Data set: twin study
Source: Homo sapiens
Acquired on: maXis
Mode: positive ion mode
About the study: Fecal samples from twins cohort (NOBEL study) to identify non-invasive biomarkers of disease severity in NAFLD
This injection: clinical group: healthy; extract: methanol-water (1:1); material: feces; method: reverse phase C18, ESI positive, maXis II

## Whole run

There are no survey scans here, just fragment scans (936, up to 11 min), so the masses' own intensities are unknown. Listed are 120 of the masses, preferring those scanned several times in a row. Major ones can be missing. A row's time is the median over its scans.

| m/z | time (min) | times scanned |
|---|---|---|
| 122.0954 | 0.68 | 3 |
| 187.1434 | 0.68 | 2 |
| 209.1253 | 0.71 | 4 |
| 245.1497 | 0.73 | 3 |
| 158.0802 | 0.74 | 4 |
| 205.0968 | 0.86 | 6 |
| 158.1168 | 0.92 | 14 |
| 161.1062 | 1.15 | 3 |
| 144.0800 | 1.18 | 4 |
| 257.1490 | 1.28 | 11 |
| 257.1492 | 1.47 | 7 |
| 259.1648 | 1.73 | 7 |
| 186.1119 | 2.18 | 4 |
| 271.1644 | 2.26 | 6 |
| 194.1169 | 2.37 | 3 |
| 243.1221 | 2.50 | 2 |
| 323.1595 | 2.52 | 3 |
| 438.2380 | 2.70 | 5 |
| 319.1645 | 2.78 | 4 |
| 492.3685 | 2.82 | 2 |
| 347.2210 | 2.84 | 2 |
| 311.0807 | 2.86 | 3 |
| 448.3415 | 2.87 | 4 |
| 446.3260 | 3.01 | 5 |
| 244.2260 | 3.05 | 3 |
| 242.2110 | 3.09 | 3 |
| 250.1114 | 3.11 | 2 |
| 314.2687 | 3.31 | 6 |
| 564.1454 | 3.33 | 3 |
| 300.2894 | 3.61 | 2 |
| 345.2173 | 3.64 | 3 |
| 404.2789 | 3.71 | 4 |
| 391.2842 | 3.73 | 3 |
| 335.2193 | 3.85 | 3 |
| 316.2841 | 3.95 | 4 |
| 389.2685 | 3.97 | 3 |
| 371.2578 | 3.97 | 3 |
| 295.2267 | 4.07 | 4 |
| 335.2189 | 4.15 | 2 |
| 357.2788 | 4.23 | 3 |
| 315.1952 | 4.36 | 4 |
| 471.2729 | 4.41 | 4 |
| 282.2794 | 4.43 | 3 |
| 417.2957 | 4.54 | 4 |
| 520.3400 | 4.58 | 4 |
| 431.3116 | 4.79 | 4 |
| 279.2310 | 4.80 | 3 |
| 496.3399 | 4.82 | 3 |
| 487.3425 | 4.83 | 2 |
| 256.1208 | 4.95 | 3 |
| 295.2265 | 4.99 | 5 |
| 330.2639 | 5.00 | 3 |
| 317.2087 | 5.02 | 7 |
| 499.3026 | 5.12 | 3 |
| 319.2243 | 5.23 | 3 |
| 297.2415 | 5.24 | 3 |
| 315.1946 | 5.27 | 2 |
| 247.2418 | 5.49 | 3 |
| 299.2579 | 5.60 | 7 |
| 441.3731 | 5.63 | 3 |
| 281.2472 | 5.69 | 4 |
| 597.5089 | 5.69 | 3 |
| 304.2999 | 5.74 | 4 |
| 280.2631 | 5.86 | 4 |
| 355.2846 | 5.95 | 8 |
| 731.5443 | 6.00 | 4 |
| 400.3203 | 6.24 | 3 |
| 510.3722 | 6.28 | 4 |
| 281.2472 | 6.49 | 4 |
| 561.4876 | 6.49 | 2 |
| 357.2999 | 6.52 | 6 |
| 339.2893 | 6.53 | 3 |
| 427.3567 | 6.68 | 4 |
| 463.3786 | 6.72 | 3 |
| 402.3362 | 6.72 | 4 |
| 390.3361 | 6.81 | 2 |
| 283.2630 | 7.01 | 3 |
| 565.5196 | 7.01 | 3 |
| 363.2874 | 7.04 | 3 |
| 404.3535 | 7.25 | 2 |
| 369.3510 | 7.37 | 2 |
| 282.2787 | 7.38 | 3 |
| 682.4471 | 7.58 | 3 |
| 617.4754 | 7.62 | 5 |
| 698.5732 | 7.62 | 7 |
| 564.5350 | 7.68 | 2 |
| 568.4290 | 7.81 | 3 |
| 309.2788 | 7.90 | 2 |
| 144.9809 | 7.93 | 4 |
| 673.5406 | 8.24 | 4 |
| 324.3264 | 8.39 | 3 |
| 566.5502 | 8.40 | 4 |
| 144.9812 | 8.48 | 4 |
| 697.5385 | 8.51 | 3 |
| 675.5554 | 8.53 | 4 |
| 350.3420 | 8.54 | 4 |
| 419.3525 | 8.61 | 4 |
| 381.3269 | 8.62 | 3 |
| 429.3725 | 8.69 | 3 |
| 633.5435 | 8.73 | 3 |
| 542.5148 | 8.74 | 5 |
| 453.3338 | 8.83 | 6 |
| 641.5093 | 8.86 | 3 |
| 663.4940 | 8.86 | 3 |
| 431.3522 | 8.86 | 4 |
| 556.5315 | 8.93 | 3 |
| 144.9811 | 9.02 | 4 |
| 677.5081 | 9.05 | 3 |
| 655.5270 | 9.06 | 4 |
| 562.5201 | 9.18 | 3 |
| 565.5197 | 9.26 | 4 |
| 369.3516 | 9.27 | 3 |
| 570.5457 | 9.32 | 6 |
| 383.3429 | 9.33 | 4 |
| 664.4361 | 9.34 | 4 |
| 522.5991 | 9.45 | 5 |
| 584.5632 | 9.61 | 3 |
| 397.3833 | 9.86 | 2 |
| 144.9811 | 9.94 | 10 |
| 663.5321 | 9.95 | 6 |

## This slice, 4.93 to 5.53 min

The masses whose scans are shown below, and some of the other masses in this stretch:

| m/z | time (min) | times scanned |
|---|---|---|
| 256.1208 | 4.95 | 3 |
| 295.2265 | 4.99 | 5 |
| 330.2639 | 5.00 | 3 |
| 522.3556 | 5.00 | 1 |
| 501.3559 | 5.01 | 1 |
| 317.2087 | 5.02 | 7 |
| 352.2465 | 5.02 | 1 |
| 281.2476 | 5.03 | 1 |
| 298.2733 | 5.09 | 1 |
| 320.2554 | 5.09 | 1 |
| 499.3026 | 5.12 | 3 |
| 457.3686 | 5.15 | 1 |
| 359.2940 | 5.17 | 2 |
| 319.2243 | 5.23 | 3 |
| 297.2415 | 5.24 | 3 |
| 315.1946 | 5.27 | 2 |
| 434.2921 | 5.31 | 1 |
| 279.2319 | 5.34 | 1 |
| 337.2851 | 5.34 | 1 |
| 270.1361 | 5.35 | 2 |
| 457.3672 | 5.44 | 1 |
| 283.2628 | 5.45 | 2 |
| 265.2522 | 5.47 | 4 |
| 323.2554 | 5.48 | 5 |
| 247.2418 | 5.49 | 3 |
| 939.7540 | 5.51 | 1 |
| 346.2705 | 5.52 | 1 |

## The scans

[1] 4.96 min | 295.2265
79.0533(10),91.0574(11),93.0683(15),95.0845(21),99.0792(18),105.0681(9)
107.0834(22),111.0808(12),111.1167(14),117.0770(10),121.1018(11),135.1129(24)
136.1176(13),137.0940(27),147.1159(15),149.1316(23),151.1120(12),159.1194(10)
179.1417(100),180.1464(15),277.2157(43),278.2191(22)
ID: Tentatively the lipid FA 18:3;O (C18H30O3, [M+H]+). A better scan would help confirm this. Confidence 0.53.
Annotated peaks: 79.0533 C6H7+ | 95.0845 C7H11+ | 99.0792 C6H11O+ (C12H20O2 lost) | 111.0808 C7H11O+ (C11H20O2 lost) | 111.1167 C8H15+ (C10H16O3 lost) | 147.1159 C11H15+ (C7H16O3 lost) | 149.1316 C11H17+ (C7H14O3 lost) | 179.1417 C12H19O+ (C6H12O2 lost) | 277.2157 C18H29O2+ (H2O lost)

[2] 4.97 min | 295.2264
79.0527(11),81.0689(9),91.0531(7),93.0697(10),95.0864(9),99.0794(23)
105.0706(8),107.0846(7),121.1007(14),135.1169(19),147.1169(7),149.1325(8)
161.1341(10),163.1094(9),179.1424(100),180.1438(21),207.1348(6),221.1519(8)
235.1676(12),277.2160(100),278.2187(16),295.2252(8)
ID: Level 3: C18H30O3 | [M+H]+ | FA 18:3;O or isomer.
Annotated peaks: 81.0689 C6H9+ | 91.0531 C7H7+ | 93.0697 C7H9+ | 99.0794 C6H11O+ (C12H20O2 lost) | 107.0846 C8H11+ (C10H20O3 lost) | 121.1007 C9H13+ (C9H18O3 lost) | 135.1169 C10H15+ (C8H16O3 lost) | 147.1169 C11H15+ (C7H16O3 lost) | 149.1325 C11H17+ (C7H14O3 lost) | 179.1424 C12H19O+ (C6H12O2 lost) | 221.1519 C14H21O2+ (C4H10O lost) | 235.1676 C15H23O2+ (C3H8O lost) | 277.2160 C18H29O2+ (H2O lost) | 295.2252 C18H31O3+ precursor

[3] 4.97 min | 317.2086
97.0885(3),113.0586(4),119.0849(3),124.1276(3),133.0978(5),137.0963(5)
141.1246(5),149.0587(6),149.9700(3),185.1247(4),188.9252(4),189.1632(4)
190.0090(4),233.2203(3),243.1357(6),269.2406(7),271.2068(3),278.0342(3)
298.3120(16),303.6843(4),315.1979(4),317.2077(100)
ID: Comes out with scan 1, and together they fit one molecule, C18H30O3, as [M+H]+ there and [M+Na]+ here. The ion is then C18H30NaO3+.

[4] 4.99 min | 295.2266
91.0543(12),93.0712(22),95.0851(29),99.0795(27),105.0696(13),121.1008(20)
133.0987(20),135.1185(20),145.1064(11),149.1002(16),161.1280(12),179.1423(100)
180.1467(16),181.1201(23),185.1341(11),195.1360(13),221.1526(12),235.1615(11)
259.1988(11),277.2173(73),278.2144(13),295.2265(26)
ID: Ion formula C18H31O3+; adduct and structure open. A better scan would help confirm this.

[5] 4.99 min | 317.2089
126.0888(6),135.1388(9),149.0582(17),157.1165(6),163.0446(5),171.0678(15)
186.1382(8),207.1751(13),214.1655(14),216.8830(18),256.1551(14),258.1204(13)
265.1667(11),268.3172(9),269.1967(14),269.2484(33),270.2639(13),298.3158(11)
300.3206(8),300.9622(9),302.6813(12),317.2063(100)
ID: Appears at about the same time as scan 1, and the two masses fit one molecule, C18H30O3, as [M+H]+ there and [M+Na]+ here. So this ion is probably C18H30NaO3+.

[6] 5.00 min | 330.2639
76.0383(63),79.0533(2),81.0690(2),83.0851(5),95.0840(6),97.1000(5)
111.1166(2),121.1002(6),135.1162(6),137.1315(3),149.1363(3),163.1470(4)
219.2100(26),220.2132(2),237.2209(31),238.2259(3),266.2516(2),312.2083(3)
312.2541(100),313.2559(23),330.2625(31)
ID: [M+H]+, C18H35NO4, CCCCCCCCCCCCCC(O)CC(=O)NCC(=O)O, 3-hydroxyhexadecanoyl glycine [level 2] Branching and double-bond position are not determined by this spectrum. (Organic acids and derivatives > Carboxylic acids and derivatives).
Annotated peaks: 76.0383 C2H6NO2+ | 79.0533 C6H7+ | 81.0690 C6H9+ | 83.0851 C6H11+ | 97.1000 C7H13+ | 111.1166 C8H15+ | 121.1002 C9H13+ | 135.1162 C10H15+ | 137.1315 C10H17+ (C8H19NO4 lost) | 163.1470 C12H19+ | 219.2100 C16H27+ | 237.2209 C16H29O+ (C2H7NO3 lost) | 330.2625 C18H36NO4+ precursor

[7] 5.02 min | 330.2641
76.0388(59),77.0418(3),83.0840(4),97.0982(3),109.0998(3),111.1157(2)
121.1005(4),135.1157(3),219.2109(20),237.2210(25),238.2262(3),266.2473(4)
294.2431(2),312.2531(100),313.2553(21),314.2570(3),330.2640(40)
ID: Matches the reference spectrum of 3-hydroxyhexadecanoyl glycine. Formula C18H35NO4, ion [M+H]+, structure CCCCCCCCCCCCCC(O)CC(=O)NCC(=O)O. Chain isomers are possible. Belongs to Carboxylic acids and derivatives.
Annotated peaks: 76.0388 C2H6NO2+ | 109.0998 C8H13+ | 111.1157 C8H15+ | 121.1005 C9H13+ | 135.1157 C10H15+ | 237.2210 C16H29O+ (C2H7NO3 lost) | 266.2473 C17H32NO+ (CH2O2 + H2O lost) | 312.2531 C18H34NO3+ (H2O lost) | 330.2640 C18H36NO4+ precursor

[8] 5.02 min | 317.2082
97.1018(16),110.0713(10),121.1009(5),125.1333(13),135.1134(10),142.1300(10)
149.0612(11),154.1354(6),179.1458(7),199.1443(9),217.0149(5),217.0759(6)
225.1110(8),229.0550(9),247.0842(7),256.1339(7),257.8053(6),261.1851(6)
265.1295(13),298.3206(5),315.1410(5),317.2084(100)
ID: Appears at about the same time as scan 1, and the two masses fit one molecule, C18H30O3, as [M+H]+ there and [M+Na]+ here. So this ion is probably C18H30NaO3+.

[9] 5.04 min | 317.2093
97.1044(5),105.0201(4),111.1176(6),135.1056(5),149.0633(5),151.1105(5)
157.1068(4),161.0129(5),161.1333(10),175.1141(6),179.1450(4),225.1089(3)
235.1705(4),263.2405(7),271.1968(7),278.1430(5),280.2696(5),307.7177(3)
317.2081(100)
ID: Elutes with scan 1, and the two masses fit one molecule, C18H30O3, as [M+H]+ there and [M+Na]+ here. That would make the ion C18H30NaO3+.

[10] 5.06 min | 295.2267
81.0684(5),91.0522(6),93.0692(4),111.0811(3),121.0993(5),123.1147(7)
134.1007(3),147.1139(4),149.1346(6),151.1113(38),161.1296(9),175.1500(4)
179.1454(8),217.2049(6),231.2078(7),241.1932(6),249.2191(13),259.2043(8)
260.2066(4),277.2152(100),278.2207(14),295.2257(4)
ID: Tentatively the lipid FA 18:3;O (C18H30O3, [M+H]+). A better scan would help confirm this. Confidence 0.52.
Annotated peaks: 151.1113 C10H15O+ (C8H16O2 lost) | 241.1932 C18H25+ (3 H2O lost) | 249.2191 C17H29O+ (CH2O2 lost) | 259.2043 C18H27O+ (2 H2O lost) | 277.2152 C18H29O2+ (H2O lost) | 295.2257 C18H31O3+ precursor

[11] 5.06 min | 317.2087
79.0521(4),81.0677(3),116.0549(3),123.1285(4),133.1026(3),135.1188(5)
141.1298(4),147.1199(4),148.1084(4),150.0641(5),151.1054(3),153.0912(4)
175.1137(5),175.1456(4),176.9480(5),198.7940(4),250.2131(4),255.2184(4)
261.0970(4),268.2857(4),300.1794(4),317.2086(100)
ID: Appears at about the same time as scan 1, and the two masses fit one molecule, C18H30O3, as [M+H]+ there and [M+Na]+ here. That would make the ion C18H30NaO3+.

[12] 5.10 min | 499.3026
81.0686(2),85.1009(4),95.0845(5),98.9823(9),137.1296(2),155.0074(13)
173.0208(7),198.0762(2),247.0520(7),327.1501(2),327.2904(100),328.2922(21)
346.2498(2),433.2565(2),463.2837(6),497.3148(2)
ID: Tentative composition C23H48O9P+. A better scan would help confirm this.

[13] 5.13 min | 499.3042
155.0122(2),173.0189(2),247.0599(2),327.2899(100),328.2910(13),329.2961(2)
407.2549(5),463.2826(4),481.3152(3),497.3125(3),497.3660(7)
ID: Tentative composition C23H48O9P+. A better scan would help confirm this.

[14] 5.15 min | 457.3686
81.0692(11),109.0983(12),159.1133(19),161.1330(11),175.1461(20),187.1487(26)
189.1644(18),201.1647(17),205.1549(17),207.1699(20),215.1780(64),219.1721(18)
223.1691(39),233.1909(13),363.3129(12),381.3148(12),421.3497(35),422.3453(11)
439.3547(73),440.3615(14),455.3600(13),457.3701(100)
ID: Tentative formulas, best first: C30H49O3+, score 0.73. Under C30H49O3+: fragment formulas: 439.3547 C30H47O2+, 381.3148 C27H41O+, 223.1691 C14H23O2+, 215.1780 C16H23+, 81.0692 C6H9+. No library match.

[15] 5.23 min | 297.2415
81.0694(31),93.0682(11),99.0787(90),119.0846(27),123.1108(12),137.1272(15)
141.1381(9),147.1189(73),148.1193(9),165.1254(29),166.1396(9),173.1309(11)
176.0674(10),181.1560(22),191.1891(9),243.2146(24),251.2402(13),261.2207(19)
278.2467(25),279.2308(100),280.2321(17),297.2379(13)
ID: Ion formula C18H33O3+; adduct and structure open. Much of the strong signal is not assigned to this ion.

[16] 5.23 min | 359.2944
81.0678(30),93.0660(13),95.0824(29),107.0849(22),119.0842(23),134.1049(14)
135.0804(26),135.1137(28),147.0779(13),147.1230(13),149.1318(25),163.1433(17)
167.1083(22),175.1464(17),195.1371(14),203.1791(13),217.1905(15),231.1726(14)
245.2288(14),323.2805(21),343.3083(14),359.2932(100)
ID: Tentative composition C24H39O2+. Much of the strong signal is not assigned to this ion.

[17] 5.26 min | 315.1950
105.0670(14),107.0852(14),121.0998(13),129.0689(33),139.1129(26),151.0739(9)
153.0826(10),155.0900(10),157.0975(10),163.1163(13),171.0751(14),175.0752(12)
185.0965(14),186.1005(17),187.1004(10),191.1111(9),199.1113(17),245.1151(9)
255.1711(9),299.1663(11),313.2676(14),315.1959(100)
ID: Ion formula C20H27O3+; adduct and structure open.

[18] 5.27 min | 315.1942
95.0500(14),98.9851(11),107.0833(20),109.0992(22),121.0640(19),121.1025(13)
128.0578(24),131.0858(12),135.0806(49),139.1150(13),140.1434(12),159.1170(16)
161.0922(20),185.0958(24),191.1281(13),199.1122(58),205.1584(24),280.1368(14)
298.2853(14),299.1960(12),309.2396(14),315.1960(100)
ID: Fragments with one fitting formula: 140.1434 C9H18N+, 135.0806 C9H11O+. Formula: undetermined. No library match.

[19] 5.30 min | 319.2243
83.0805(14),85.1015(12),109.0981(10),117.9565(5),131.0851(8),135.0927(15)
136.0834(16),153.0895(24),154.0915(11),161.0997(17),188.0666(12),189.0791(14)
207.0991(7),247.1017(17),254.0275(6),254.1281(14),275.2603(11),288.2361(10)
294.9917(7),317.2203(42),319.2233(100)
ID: Ion formula C18H32NaO3+; adduct and structure open. Another ion of the same compound would help confirm this.

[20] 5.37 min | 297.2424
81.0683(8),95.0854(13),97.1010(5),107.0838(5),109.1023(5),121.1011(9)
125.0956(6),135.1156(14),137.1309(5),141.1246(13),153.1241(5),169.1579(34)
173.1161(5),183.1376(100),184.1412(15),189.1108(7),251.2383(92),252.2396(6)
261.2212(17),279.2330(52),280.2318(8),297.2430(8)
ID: C18H33O3+; most likely C18H32O3 as [M+H]+. No structure assigned. Confidence 0.83.
Annotated peaks: 95.0854 C7H11+ | 97.1010 C7H13+ | 121.1011 C9H13+ (C9H20O3 lost) | 125.0956 C8H13O+ (C10H20O2 lost) | 135.1156 C10H15+ (C8H18O3 lost) | 137.1309 C10H17+ (C8H16O3 lost) | 169.1579 C11H21O+ (C7H12O2 lost) | 173.1161 C9H17O3+ (C9H16 lost) | 183.1376 C11H19O2+ (C7H14O lost) | 261.2212 C18H29O+ (2 H2O lost) | 297.2430 C18H33O3+ precursor

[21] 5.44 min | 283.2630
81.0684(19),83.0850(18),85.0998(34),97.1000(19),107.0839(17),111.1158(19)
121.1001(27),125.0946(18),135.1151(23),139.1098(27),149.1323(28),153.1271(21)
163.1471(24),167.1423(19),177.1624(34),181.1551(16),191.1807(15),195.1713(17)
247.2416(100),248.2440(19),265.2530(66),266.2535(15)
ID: Tentatively the lipid FA 18:1 (C18H34O2, [M+H]+). A better scan would help confirm this. Confidence 0.53.
Annotated peaks: 83.0850 C6H11+ | 85.0998 C6H13+ (C12H22O2 lost) | 97.1000 C7H13+ (C11H22O2 lost) | 111.1158 C8H15+ (C10H20O2 lost) | 121.1001 C9H13+ | 125.0946 C8H13O+ (C10H22O lost) | 149.1323 C11H17+ | 153.1271 C10H17O+ (C8H18O lost) | 167.1423 C11H19O+ (C7H16O lost) | 247.2416 C18H31+ (2 H2O lost)

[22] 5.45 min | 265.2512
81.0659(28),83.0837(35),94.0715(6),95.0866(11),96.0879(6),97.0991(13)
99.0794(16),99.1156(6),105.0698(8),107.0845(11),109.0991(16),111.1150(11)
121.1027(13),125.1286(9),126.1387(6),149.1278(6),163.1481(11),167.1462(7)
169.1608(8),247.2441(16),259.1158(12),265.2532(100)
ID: Elutes with scan 21, and the two masses fit one molecule, C18H34O2, as [M+H]+ there and [M+H-H2O]+ here. Without that clue: Fragments with one fitting formula: 163.1481 C12H19+, 107.0845 C8H11+, 99.1156 C7H15+. Formula: undetermined. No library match.

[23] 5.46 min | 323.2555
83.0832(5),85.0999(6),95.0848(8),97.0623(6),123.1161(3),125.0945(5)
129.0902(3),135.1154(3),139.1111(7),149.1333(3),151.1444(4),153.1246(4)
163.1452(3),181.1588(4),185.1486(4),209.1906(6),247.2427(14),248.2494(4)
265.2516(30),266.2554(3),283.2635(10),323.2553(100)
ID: Tentative composition C18H36NaO3+. Confidence 0.85.
Annotated peaks: 85.0999 C6H13+ | 95.0848 C7H11+ | 97.0623 C4H10NaO+ | 123.1161 C9H15+ | 129.0902 C7H13O2+ (C11H23NaO lost) | 135.1154 C10H15+ | 139.1111 C9H15O+ | 153.1246 C8H18NaO+ (C10H18O2 lost) | 181.1588 C12H21O+ | 265.2516 C18H33O+ | 323.2553 C18H36NaO3+ precursor

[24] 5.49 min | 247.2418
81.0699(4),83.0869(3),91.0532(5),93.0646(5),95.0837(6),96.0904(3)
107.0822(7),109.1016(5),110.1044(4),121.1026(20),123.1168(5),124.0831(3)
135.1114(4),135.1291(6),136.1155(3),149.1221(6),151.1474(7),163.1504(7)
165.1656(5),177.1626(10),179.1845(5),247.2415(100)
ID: Appears at about the same time as scan 21, and the two masses fit one molecule, C18H34O2, as [M+H]+ there and [M+H-2H2O]+ here. So this ion is probably C18H31+.

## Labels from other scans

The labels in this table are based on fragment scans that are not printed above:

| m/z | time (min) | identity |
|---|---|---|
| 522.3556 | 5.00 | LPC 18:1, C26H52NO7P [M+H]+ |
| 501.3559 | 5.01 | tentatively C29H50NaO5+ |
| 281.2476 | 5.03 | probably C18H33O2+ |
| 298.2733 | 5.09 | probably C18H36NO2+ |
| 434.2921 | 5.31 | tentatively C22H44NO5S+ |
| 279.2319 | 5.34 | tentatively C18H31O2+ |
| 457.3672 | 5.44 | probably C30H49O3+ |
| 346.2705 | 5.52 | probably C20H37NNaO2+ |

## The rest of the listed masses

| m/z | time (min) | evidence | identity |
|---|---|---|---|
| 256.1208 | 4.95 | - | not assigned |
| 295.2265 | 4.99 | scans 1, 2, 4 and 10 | tentatively FA 18:3;O, C18H30O3 [M+H]+ |
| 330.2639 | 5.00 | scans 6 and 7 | putatively 3-hydroxyhexadecanoyl glycine or an isomer, C18H35NO4 [M+H]+ |
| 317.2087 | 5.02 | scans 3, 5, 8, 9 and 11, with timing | probably [M+Na]+ of the molecule that gives 295.2265 (tentatively FA 18:3;O) |
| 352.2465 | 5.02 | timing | probably [M+Na]+ of the molecule that gives 330.2639 (putatively 3-hydroxyhexadecanoyl glycine or an isomer) |
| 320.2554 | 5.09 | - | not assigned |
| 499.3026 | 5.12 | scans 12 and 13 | tentatively C23H48O9P+ |
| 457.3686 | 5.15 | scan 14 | not assigned |
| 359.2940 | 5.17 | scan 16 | tentatively C24H39O2+ (the spectrum may be mixed) |
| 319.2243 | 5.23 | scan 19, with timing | probably [M+Na]+ of the molecule that gives 297.2415 (C18H32O3) |
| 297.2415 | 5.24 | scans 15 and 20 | probably C18H32O3 [M+H]+ |
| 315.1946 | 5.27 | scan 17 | probably C20H27O3+ |
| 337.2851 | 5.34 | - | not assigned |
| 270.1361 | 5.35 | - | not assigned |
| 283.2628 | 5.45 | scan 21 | tentatively FA 18:1, C18H34O2 [M+H]+ |
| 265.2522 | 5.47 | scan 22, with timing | probably [M+H-H2O]+ of the molecule that gives 283.2628 (tentatively FA 18:1) |
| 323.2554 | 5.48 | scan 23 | tentatively C18H36NaO3+ |
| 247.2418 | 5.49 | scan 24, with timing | probably [M+H-2H2O]+ of the molecule that gives 283.2628 (tentatively FA 18:1) |
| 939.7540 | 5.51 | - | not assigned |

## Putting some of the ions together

- At 4.99 min, 2 masses probably come from one molecule, tentatively FA 18:3;O (C18H30O3): 295.2265 [M+H]+ and 317.2087 [M+Na]+.
- At 5.00 min, 2 masses probably come from one molecule, putatively 3-hydroxyhexadecanoyl glycine or an isomer (C18H35NO4): 330.2639 [M+H]+ and 352.2465 [M+Na]+.
- At 5.24 min, 2 masses probably come from one molecule, C18H32O3: 297.2415 [M+H]+ and 319.2243 [M+Na]+.
- At 5.45 min, 3 masses probably come from one molecule, tentatively FA 18:1 (C18H34O2): 283.2628 [M+H]+, 265.2522 [M+H-H2O]+ and 247.2418 [M+H-2H2O]+.